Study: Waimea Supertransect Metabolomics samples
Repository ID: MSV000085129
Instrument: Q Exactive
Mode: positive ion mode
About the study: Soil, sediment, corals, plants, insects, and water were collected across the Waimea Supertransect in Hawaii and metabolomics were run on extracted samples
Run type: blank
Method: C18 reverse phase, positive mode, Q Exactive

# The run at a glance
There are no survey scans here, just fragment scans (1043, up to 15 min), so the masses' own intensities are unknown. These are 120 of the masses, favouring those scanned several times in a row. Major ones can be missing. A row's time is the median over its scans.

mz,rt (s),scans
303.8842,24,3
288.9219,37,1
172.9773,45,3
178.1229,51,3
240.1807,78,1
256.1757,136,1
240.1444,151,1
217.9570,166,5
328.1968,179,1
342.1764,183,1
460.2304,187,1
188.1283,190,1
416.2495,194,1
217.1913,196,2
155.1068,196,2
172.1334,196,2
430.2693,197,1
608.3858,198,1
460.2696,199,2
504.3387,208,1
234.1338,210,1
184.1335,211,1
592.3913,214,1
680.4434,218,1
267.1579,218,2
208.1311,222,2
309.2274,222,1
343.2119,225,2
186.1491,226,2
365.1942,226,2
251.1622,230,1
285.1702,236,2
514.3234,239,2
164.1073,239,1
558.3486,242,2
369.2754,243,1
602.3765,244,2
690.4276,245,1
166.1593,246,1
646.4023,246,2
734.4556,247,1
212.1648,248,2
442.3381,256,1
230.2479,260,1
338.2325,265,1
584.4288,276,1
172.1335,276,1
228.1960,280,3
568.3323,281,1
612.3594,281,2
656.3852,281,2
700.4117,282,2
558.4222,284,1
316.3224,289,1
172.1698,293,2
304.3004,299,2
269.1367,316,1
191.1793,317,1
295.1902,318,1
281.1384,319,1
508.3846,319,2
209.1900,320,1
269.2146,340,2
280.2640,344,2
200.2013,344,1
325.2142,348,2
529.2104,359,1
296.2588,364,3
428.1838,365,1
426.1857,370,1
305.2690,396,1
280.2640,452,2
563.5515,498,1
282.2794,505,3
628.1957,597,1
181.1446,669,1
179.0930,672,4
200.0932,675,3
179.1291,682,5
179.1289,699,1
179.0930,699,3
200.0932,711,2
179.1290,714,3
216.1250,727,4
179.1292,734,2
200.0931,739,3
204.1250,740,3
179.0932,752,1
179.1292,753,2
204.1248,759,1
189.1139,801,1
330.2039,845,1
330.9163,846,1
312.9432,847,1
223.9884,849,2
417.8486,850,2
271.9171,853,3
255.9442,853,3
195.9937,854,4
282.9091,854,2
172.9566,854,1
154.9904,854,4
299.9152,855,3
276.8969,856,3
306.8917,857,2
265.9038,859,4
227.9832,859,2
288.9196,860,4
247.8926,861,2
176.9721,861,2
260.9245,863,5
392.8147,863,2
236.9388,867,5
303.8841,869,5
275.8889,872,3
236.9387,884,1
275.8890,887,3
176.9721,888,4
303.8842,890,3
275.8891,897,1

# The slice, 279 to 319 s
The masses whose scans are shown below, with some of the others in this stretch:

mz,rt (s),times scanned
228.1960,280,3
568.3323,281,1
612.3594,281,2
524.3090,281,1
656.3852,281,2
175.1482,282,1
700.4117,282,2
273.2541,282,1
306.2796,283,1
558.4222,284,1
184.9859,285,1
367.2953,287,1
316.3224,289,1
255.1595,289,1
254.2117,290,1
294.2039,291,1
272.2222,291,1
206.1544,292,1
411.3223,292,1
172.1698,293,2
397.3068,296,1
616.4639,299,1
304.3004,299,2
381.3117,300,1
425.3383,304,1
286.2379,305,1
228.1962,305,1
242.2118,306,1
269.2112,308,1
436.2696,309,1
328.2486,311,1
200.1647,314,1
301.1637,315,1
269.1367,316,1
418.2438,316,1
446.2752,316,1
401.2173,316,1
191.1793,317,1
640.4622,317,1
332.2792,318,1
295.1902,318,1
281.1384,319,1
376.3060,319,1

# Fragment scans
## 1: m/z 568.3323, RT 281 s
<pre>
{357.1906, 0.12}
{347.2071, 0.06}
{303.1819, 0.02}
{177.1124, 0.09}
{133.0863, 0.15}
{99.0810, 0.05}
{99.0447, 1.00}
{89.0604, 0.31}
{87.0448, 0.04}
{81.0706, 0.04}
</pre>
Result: C26H50NO12+; most likely C26H46O12 as [M+NH4]+. No structure assigned.
Peak formulas, by exact mass: 81.0706 = C6H9+; 89.0604 = C4H9O2+; 99.0447 = C5H7O2+; 99.0810 = C6H11O+; 133.0863 = C6H13O3+; 177.1124 = C8H17O4+; 347.2071 = C17H31O7+

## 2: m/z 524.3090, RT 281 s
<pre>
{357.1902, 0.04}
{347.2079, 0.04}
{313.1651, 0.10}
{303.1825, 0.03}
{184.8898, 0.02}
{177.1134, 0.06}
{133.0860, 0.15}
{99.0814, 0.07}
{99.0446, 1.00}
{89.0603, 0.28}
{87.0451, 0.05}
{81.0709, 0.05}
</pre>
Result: C24H46NO11+; most likely C24H42O11 as [M+NH4]+. No structure assigned.
Peak formulas, by exact mass: 81.0709 = C6H9+; 87.0451 = C4H7O2+; 89.0603 = C4H9O2+; 99.0446 = C5H7O2+; 99.0814 = C6H11O+; 133.0860 = C6H13O3+; 177.1134 = C8H17O4+; 347.2079 = C17H31O7+

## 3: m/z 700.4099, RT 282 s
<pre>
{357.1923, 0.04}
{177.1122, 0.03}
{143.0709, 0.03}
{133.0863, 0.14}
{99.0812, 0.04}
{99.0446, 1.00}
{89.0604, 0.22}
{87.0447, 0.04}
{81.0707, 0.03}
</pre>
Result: C32H62NO15+; most likely C32H58O15 as [M+NH4]+. No structure assigned.
Peak formulas, by exact mass: 89.0604 = C4H9O2+; 99.0446 = C5H7O2+; 133.0863 = C6H13O3+

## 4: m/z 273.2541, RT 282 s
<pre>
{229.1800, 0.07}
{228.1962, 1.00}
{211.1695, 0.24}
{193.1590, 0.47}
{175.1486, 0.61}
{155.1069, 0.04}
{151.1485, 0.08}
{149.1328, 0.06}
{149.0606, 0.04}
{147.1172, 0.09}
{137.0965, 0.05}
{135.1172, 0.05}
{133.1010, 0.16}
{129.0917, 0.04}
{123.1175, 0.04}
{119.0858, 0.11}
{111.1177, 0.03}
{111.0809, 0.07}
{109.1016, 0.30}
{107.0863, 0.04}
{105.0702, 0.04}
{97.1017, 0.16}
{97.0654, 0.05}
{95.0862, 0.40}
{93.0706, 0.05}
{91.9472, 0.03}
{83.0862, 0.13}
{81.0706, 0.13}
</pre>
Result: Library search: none. Tentative formulas, best first: C15H33N2O2+ 0.15. Mass differences fit C2H7N to 228.1962. By mass alone: 151.1485 C11H19+, 109.1016 C8H13+, 97.1017 C7H13+, 95.0862 C7H11+, 83.0862 C6H11+, 81.0706 C6H9+.

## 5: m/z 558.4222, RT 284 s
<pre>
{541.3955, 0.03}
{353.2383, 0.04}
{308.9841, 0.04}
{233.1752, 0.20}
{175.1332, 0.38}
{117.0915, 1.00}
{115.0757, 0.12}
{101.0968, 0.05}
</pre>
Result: [M+NH4]+ of C27H56O10; best candidate, uncertain: PPG (9), CC(O)COC(C)COC(C)COC(C)COC(C)COC(C)COC(C)COC(C)COC(C)CO.
Peak formulas, by exact mass: 101.0968 = C6H13O+; 115.0757 = C6H11O2+; 117.0915 = C6H13O2+; 175.1332 = C9H19O3+; 233.1752 = C12H25O4+
Chance of each structure for C27H56O10 [M+NH4]+: PPG (9), CC(O)COC(C)COC(C)COC(C)COC(C)COC(C)COC(C)COC(C)COC(C)CO (0.56); not listed (0.44)

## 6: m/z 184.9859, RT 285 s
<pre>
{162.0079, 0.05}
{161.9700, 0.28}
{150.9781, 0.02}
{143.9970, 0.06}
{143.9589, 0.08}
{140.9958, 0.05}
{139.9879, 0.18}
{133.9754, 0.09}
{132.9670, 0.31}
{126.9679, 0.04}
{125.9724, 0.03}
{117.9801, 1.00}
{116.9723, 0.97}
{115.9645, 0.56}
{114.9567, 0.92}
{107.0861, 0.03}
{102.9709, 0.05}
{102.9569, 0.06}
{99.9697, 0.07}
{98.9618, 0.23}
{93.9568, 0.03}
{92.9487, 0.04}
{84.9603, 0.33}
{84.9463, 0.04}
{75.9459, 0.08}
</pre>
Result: Likely inorganic or metal-containing ion.

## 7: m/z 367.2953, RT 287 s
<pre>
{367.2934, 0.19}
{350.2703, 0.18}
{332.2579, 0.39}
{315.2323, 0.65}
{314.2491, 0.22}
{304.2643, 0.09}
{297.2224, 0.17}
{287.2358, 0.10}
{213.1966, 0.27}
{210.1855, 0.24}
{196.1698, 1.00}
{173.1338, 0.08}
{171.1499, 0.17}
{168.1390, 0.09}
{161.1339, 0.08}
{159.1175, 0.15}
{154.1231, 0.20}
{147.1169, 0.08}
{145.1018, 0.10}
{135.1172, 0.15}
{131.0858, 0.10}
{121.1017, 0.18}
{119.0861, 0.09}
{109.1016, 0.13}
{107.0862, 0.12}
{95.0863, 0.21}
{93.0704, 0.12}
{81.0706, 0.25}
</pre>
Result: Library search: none. No formula scored well. Mass differences fit NH3 to 350.2703. By mass alone: 171.1499 C9H19N2O+, 168.1390 C10H18NO+, 159.1175 C12H15+, 154.1231 C9H16NO+, 147.1169 C11H15+, 145.1018 C11H13+, 135.1172 C10H15+, 131.0858 C10H11+, 121.1017 C9H13+, 119.0861 C9H11+, 109.1016 C8H13+, 107.0862 C8H11+, 95.0863 C7H11+, 93.0704 C7H9+, 81.0706 C6H9+.

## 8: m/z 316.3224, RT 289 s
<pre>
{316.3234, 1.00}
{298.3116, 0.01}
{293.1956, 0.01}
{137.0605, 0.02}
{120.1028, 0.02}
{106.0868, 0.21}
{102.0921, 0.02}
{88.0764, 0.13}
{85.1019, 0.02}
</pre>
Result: Ion formula C19H42NO2+; adduct and structure open.
Peak formulas, by exact mass: 85.1019 = C6H13+; 298.3116 = C19H40NO+ loss of H2O; 316.3234 = C19H42NO2+ precursor

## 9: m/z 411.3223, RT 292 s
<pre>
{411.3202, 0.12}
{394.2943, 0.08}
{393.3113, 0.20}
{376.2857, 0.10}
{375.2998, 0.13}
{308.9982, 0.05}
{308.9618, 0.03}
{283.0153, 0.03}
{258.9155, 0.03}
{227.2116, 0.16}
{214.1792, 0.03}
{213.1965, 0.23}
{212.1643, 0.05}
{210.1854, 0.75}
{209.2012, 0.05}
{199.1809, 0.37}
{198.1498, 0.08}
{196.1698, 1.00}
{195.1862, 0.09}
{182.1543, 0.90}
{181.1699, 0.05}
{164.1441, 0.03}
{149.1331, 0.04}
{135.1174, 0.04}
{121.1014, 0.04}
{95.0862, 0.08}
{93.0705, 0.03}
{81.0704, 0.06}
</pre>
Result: Ion formula C23H43N2O4+; adduct and structure open.
Peak formulas, by exact mass: 81.0704 = C6H9+; 95.0862 = C7H11+; 135.1174 = C10H15+; 181.1699 = C11H21N2+; 182.1543 = C11H20NO+; 195.1862 = C12H23N2+; 196.1698 = C12H22NO+; 198.1498 = C11H20NO2+; 199.1809 = C11H23N2O+; 210.1854 = C13H24NO+; 213.1965 = C12H25N2O+; 376.2857 = C23H38NO3+ loss of H2O + NH3; 411.3202 = C23H43N2O4+ precursor

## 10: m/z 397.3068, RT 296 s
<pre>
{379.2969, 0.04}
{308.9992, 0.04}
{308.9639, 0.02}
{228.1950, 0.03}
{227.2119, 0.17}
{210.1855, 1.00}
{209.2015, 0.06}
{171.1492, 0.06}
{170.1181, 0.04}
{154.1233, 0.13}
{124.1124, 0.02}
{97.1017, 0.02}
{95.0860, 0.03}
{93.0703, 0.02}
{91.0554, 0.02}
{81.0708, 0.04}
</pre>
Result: Ion formula C22H41N2O4+; adduct and structure open.
Peak formulas, by exact mass: 154.1233 = C9H16NO+; 170.1181 = C9H16NO2+; 171.1492 = C9H19N2O+; 209.2015 = C13H25N2+; 210.1855 = C13H24NO+; 227.2119 = C13H27N2O+; 379.2969 = C22H39N2O3+ loss of H2O

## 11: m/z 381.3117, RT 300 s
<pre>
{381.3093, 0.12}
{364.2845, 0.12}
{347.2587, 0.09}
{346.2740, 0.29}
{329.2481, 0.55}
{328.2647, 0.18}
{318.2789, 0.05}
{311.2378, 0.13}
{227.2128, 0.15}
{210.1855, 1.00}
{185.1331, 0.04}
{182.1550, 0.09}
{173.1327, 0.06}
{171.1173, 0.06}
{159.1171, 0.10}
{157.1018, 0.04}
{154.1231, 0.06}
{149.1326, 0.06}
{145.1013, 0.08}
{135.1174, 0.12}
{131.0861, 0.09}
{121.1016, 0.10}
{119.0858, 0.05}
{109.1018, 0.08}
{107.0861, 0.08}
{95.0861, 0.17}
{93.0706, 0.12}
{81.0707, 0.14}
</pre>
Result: Ion formula probably C22H41N2O3+. This scan alone may not settle the call.
Peak formulas, by exact mass: 81.0707 = C6H9+; 93.0706 = C7H9+; 95.0861 = C7H11+; 107.0861 = C8H11+; 109.1018 = C8H13+; 119.0858 = C9H11+; 121.1016 = C9H13+; 131.0861 = C10H11+; 135.1174 = C10H15+; 145.1013 = C11H13+; 149.1326 = C11H17+; 154.1231 = C9H16NO+; 157.1018 = C12H13+; 159.1171 = C12H15+; 171.1173 = C13H15+; 173.1327 = C13H17+; 182.1550 = C11H20NO+; 185.1331 = C14H17+; 210.1855 = C13H24NO+; 227.2128 = C13H27N2O+; 328.2647 = C22H34NO+ loss of 2 H2O + NH3; 381.3093 = C22H41N2O3+ precursor

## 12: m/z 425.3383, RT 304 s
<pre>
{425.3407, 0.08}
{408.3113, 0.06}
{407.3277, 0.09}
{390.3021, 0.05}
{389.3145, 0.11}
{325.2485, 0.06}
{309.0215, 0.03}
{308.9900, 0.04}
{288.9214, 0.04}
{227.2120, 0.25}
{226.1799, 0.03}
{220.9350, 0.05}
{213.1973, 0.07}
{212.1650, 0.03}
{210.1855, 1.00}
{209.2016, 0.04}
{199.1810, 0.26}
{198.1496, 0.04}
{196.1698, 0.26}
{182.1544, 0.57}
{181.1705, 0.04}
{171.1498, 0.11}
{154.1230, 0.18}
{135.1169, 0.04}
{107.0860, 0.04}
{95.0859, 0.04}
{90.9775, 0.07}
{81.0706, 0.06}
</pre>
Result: Ion formula C24H45N2O4+; adduct and structure open.
Peak formulas, by exact mass: 81.0706 = C6H9+; 107.0860 = C8H11+; 154.1230 = C9H16NO+; 171.1498 = C9H19N2O+; 182.1544 = C11H20NO+; 196.1698 = C12H22NO+; 199.1810 = C11H23N2O+; 209.2016 = C13H25N2+; 210.1855 = C13H24NO+; 213.1973 = C12H25N2O+; 227.2120 = C13H27N2O+; 390.3021 = C24H40NO3+ loss of H2O + NH3; 407.3277 = C24H43N2O3+ loss of H2O; 408.3113 = C24H42NO4+ loss of NH3; 425.3407 = C24H45N2O4+ precursor

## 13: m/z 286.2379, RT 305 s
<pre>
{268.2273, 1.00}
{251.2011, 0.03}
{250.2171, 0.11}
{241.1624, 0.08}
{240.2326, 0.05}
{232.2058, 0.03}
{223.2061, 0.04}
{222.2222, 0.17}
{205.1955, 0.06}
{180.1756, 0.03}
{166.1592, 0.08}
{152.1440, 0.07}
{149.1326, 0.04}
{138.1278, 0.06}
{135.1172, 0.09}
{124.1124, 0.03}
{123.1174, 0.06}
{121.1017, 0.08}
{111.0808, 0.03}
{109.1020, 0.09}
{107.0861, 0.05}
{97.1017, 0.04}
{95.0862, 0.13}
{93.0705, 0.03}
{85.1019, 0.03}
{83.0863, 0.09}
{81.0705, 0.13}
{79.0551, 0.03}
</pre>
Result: [M+H]+ of C16H31NO3; a weak lead is Gly-C14:0, CCCCCCCCCCCCCC(=O)NCC(=O)O or something close to it.
Peak formulas, by exact mass: 81.0705 = C6H9+; 83.0863 = C6H11+; 95.0862 = C7H11+; 97.1017 = C7H13+; 107.0861 = C8H11+; 109.1020 = C8H13+; 121.1017 = C9H13+; 123.1174 = C9H15+; 135.1172 = C10H15+; 138.1278 = C9H16N+; 149.1326 = C11H17+; 152.1440 = C10H18N+; 166.1592 = C11H20N+; 205.1955 = C15H25+; 222.2222 = C15H28N+ loss of CH2O2 + H2O; 223.2061 = C15H27O+ loss of CH5NO2; 240.2326 = C15H30NO+ loss of CH2O2; 250.2171 = C16H28NO+ loss of 2 H2O; 268.2273 = C16H30NO2+ loss of H2O

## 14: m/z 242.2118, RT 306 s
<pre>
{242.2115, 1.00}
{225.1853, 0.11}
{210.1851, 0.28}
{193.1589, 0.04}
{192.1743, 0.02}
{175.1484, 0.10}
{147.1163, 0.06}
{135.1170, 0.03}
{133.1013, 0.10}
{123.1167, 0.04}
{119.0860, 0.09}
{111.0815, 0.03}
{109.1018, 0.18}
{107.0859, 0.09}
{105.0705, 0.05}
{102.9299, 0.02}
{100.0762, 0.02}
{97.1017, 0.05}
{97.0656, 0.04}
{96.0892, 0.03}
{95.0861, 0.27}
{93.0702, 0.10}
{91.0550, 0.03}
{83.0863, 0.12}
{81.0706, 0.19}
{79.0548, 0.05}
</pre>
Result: Ion formula C14H28NO2+; adduct and structure open.
Peak formulas, by exact mass: 79.0548 = C6H7+; 81.0706 = C6H9+; 83.0863 = C6H11+; 91.0550 = C7H7+; 93.0702 = C7H9+; 95.0861 = C7H11+; 97.0656 = C6H9O+; 97.1017 = C7H13+; 100.0762 = C5H10NO+; 105.0705 = C8H9+; 107.0859 = C8H11+; 109.1018 = C8H13+; 111.0815 = C7H11O+; 119.0860 = C9H11+; 123.1167 = C9H15+; 133.1013 = C10H13+; 175.1484 = C13H19+; 193.1589 = C13H21O+; 225.1853 = C14H25O2+ loss of NH3; 242.2115 = C14H28NO2+ precursor

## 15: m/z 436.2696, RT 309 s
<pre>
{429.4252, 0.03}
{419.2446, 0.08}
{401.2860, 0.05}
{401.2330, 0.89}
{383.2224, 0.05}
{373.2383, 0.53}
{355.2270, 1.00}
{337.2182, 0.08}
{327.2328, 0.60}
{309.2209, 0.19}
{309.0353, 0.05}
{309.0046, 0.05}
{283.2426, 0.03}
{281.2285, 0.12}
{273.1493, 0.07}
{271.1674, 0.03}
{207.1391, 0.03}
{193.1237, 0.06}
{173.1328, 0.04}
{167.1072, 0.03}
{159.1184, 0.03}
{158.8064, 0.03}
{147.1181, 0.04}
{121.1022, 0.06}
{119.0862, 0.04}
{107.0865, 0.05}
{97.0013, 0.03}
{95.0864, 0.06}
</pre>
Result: [M+NH4]+ of C24H34O6; a weak lead is CC(C)C1=CC23CCC4C(C)(C(=O)O)CCCC4(C)C2CC1C(C(=O)O)C3C(=O)O or something close to it.
Peak formulas, by exact mass: 95.0864 = C7H11+; 107.0865 = C8H11+; 121.1022 = C9H13+; 147.1181 = C11H15+; 193.1237 = C12H17O2+; 273.1493 = C17H21O3+; 281.2285 = C21H29+; 327.2328 = C22H31O2+; 337.2182 = C23H29O2+; 355.2270 = C23H31O3+; 373.2383 = C23H33O4+ loss of CH5NO2; 383.2224 = C24H31O4+ loss of 2 H2O + NH3; 401.2330 = C24H33O5+ loss of H2O + NH3; 419.2446 = C24H35O6+ loss of NH3
Chance of each structure for C24H34O6 [M+NH4]+: CC(C)C1=CC23CCC4C(C)(C(=O)O)CCCC4(C)C2CC1C(C(=O)O)C3C(=O)O (0.36); CC(C)C1=CC23CCC4C(C)(C(=O)O)CCCC4(C)C2CC1C(OC=O)C3C(=O)O (0.06); CC(C)C12C=C3C(CC4C(C)(C(=O)O)CCCC4(C)C3CC1)C(C(=O)O)C2C(=O)O (0.04); not listed (0.54)

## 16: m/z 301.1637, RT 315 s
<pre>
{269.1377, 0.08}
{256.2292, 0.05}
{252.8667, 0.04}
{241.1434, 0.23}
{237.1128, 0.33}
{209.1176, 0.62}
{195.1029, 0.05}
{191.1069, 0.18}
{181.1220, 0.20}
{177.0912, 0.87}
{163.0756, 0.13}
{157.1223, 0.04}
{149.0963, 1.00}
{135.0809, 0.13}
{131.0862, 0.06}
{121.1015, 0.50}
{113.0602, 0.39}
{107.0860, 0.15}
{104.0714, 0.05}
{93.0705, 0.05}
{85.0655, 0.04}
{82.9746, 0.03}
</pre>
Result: C15H25O6+; most likely C15H24O6 as [M+H]+. No structure assigned.
Peak formulas, by exact mass: 93.0705 = C7H9+; 107.0860 = C8H11+; 113.0602 = C6H9O2+; 121.1015 = C9H13+; 131.0862 = C10H11+; 135.0809 = C9H11O+; 149.0963 = C10H13O+; 163.0756 = C10H11O2+; 191.1069 = C12H15O2+; 195.1029 = C11H15O3+; 209.1176 = C12H17O3+ loss of C3H8O3; 237.1128 = C13H17O4+

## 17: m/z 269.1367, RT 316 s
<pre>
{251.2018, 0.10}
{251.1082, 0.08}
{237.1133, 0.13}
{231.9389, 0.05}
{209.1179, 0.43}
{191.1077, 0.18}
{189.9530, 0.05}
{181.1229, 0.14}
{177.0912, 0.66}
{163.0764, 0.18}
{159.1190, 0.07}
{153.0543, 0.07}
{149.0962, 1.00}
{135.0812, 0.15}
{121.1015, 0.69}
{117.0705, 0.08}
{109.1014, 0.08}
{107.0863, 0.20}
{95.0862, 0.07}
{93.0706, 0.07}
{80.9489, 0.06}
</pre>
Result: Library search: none. No formula scored well. By mass alone: 121.1015 C9H13+, 117.0705 C9H9+, 109.1014 C8H13+, 107.0863 C8H11+, 95.0862 C7H11+, 93.0706 C7H9+.

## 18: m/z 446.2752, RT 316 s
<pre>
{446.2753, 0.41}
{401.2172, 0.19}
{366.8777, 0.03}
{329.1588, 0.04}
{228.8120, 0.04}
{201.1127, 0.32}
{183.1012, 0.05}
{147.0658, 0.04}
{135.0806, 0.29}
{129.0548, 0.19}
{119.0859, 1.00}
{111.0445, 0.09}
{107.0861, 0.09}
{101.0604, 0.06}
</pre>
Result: C22H40NO8+; most likely C22H36O8 as [M+NH4]+. No structure assigned. This scan alone may not settle the call.
Peak formulas, by exact mass: 101.0604 = C5H9O2+; 107.0861 = C8H11+; 111.0445 = C6H7O2+; 119.0859 = C9H11+; 129.0548 = C6H9O3+; 135.0806 = C9H11O+; 147.0658 = C6H11O4+; 201.1127 = C10H17O4+; 446.2753 = C22H40NO8+ precursor

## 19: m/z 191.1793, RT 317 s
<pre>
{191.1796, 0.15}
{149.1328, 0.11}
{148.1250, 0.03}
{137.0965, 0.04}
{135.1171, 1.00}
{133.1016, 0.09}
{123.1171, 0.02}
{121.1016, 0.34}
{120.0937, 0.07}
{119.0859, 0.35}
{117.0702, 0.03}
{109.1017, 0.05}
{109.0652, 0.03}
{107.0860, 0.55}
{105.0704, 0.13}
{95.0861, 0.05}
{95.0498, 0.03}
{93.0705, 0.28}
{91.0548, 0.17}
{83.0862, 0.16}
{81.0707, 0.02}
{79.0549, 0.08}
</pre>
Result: Ion formula C14H23+; adduct and structure open. May be an in-source fragment.
Peak formulas, by exact mass: 79.0549 = C6H7+; 83.0862 = C6H11+; 91.0548 = C7H7+; 93.0705 = C7H9+ loss of C7H14; 95.0861 = C7H11+ loss of C7H12; 105.0704 = C8H9+ loss of C6H14; 107.0860 = C8H11+ loss of C6H12; 109.1017 = C8H13+ loss of C6H10; 119.0859 = C9H11+ loss of C5H12; 121.1016 = C9H13+ loss of C5H10; 133.1016 = C10H13+ loss of C4H10; 135.1171 = C10H15+ loss of C4H8; 149.1328 = C11H17+ loss of C3H6; 191.1796 = C14H23+ precursor

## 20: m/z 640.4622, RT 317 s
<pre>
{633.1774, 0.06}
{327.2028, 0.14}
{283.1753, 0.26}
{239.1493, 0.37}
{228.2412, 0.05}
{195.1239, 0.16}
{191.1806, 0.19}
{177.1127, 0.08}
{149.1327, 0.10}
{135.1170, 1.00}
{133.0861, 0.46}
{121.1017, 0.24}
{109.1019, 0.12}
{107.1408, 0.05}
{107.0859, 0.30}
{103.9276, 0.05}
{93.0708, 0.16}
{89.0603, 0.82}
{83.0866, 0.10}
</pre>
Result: Ion formula probably C32H66NO11+. The call may need more than this one scan.
Peak formulas, by exact mass: 83.0866 = C6H11+; 89.0603 = C4H9O2+; 93.0708 = C7H9+; 107.0859 = C8H11+; 109.1019 = C8H13+; 121.1017 = C9H13+; 133.0861 = C6H13O3+; 135.1170 = C10H15+; 149.1327 = C11H17+; 177.1127 = C8H17O4+; 191.1806 = C14H23+; 195.1239 = C8H19O5+; 239.1493 = C10H23O6+; 327.2028 = C14H31O8+

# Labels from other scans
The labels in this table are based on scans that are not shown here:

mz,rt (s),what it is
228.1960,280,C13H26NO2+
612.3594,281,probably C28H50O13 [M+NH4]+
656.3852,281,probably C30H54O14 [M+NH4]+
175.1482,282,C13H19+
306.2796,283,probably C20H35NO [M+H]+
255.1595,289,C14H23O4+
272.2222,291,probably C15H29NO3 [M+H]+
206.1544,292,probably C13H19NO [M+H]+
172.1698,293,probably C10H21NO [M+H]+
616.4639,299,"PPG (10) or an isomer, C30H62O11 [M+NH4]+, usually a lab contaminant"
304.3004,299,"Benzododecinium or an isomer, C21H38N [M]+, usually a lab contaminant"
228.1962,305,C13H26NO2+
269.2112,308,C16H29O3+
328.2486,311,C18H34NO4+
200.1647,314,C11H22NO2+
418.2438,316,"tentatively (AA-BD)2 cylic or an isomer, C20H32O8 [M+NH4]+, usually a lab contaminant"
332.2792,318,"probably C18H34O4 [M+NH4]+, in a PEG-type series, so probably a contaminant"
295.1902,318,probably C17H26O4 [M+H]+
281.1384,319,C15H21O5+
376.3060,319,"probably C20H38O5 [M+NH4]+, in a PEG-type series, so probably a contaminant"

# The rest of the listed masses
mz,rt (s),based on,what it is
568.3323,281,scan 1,probably C26H46O12 [M+NH4]+
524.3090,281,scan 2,probably C24H42O11 [M+NH4]+
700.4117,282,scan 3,probably C32H58O15 [M+NH4]+
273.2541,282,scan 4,unassigned
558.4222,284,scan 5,"tentatively PPG (9), C27H56O10 [M+NH4]+, usually a lab contaminant"
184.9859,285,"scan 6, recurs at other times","probably an inorganic or metal-containing ion (perhaps background, or a peak's tail)"
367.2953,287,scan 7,unassigned
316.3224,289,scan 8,C19H42NO2+
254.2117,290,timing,probably [M+H-H2O]+ of the molecule that gives 272.2222 (C15H29NO3)
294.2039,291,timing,probably [M+Na]+ of the molecule that gives 272.2222 (C15H29NO3)
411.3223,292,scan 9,C23H43N2O4+
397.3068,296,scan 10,C22H41N2O4+
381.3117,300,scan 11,tentatively C22H41N2O3+
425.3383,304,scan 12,C24H45N2O4+
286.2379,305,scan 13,"tentatively Gly-C14:0 or an isomer, C16H31NO3 [M+H]+"
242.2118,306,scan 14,C14H28NO2+
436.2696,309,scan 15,"tentatively CC(C)C1=CC23CCC4C(C)(C(=O)O)CCCC4(C)C2CC1C(C(=O)O)C3C(=O)O or an isomer, C24H34O6 [M+NH4]+"
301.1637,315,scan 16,probably C15H24O6 [M+H]+
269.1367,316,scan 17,unassigned
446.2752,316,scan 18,probably C22H36O8 [M+NH4]+
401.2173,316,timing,"probably [M+H]+ of the molecule that gives 418.2438 (tentatively (AA-BD)2 cylic or an isomer), usually a lab contaminant"
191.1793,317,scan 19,C14H23+
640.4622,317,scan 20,tentatively C32H66NO11+

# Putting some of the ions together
- At 291 s, 3 masses probably come from one molecule, C15H29NO3: 272.2222 [M+H]+, 294.2039 [M+Na]+ and 254.2117 [M+H-H2O]+.
- At 316 s, 2 masses probably come from one molecule, tentatively (AA-BD)2 cylic or an isomer (C20H32O8), usually a lab contaminant: 418.2438 [M+NH4]+ and 401.2173 [M+H]+.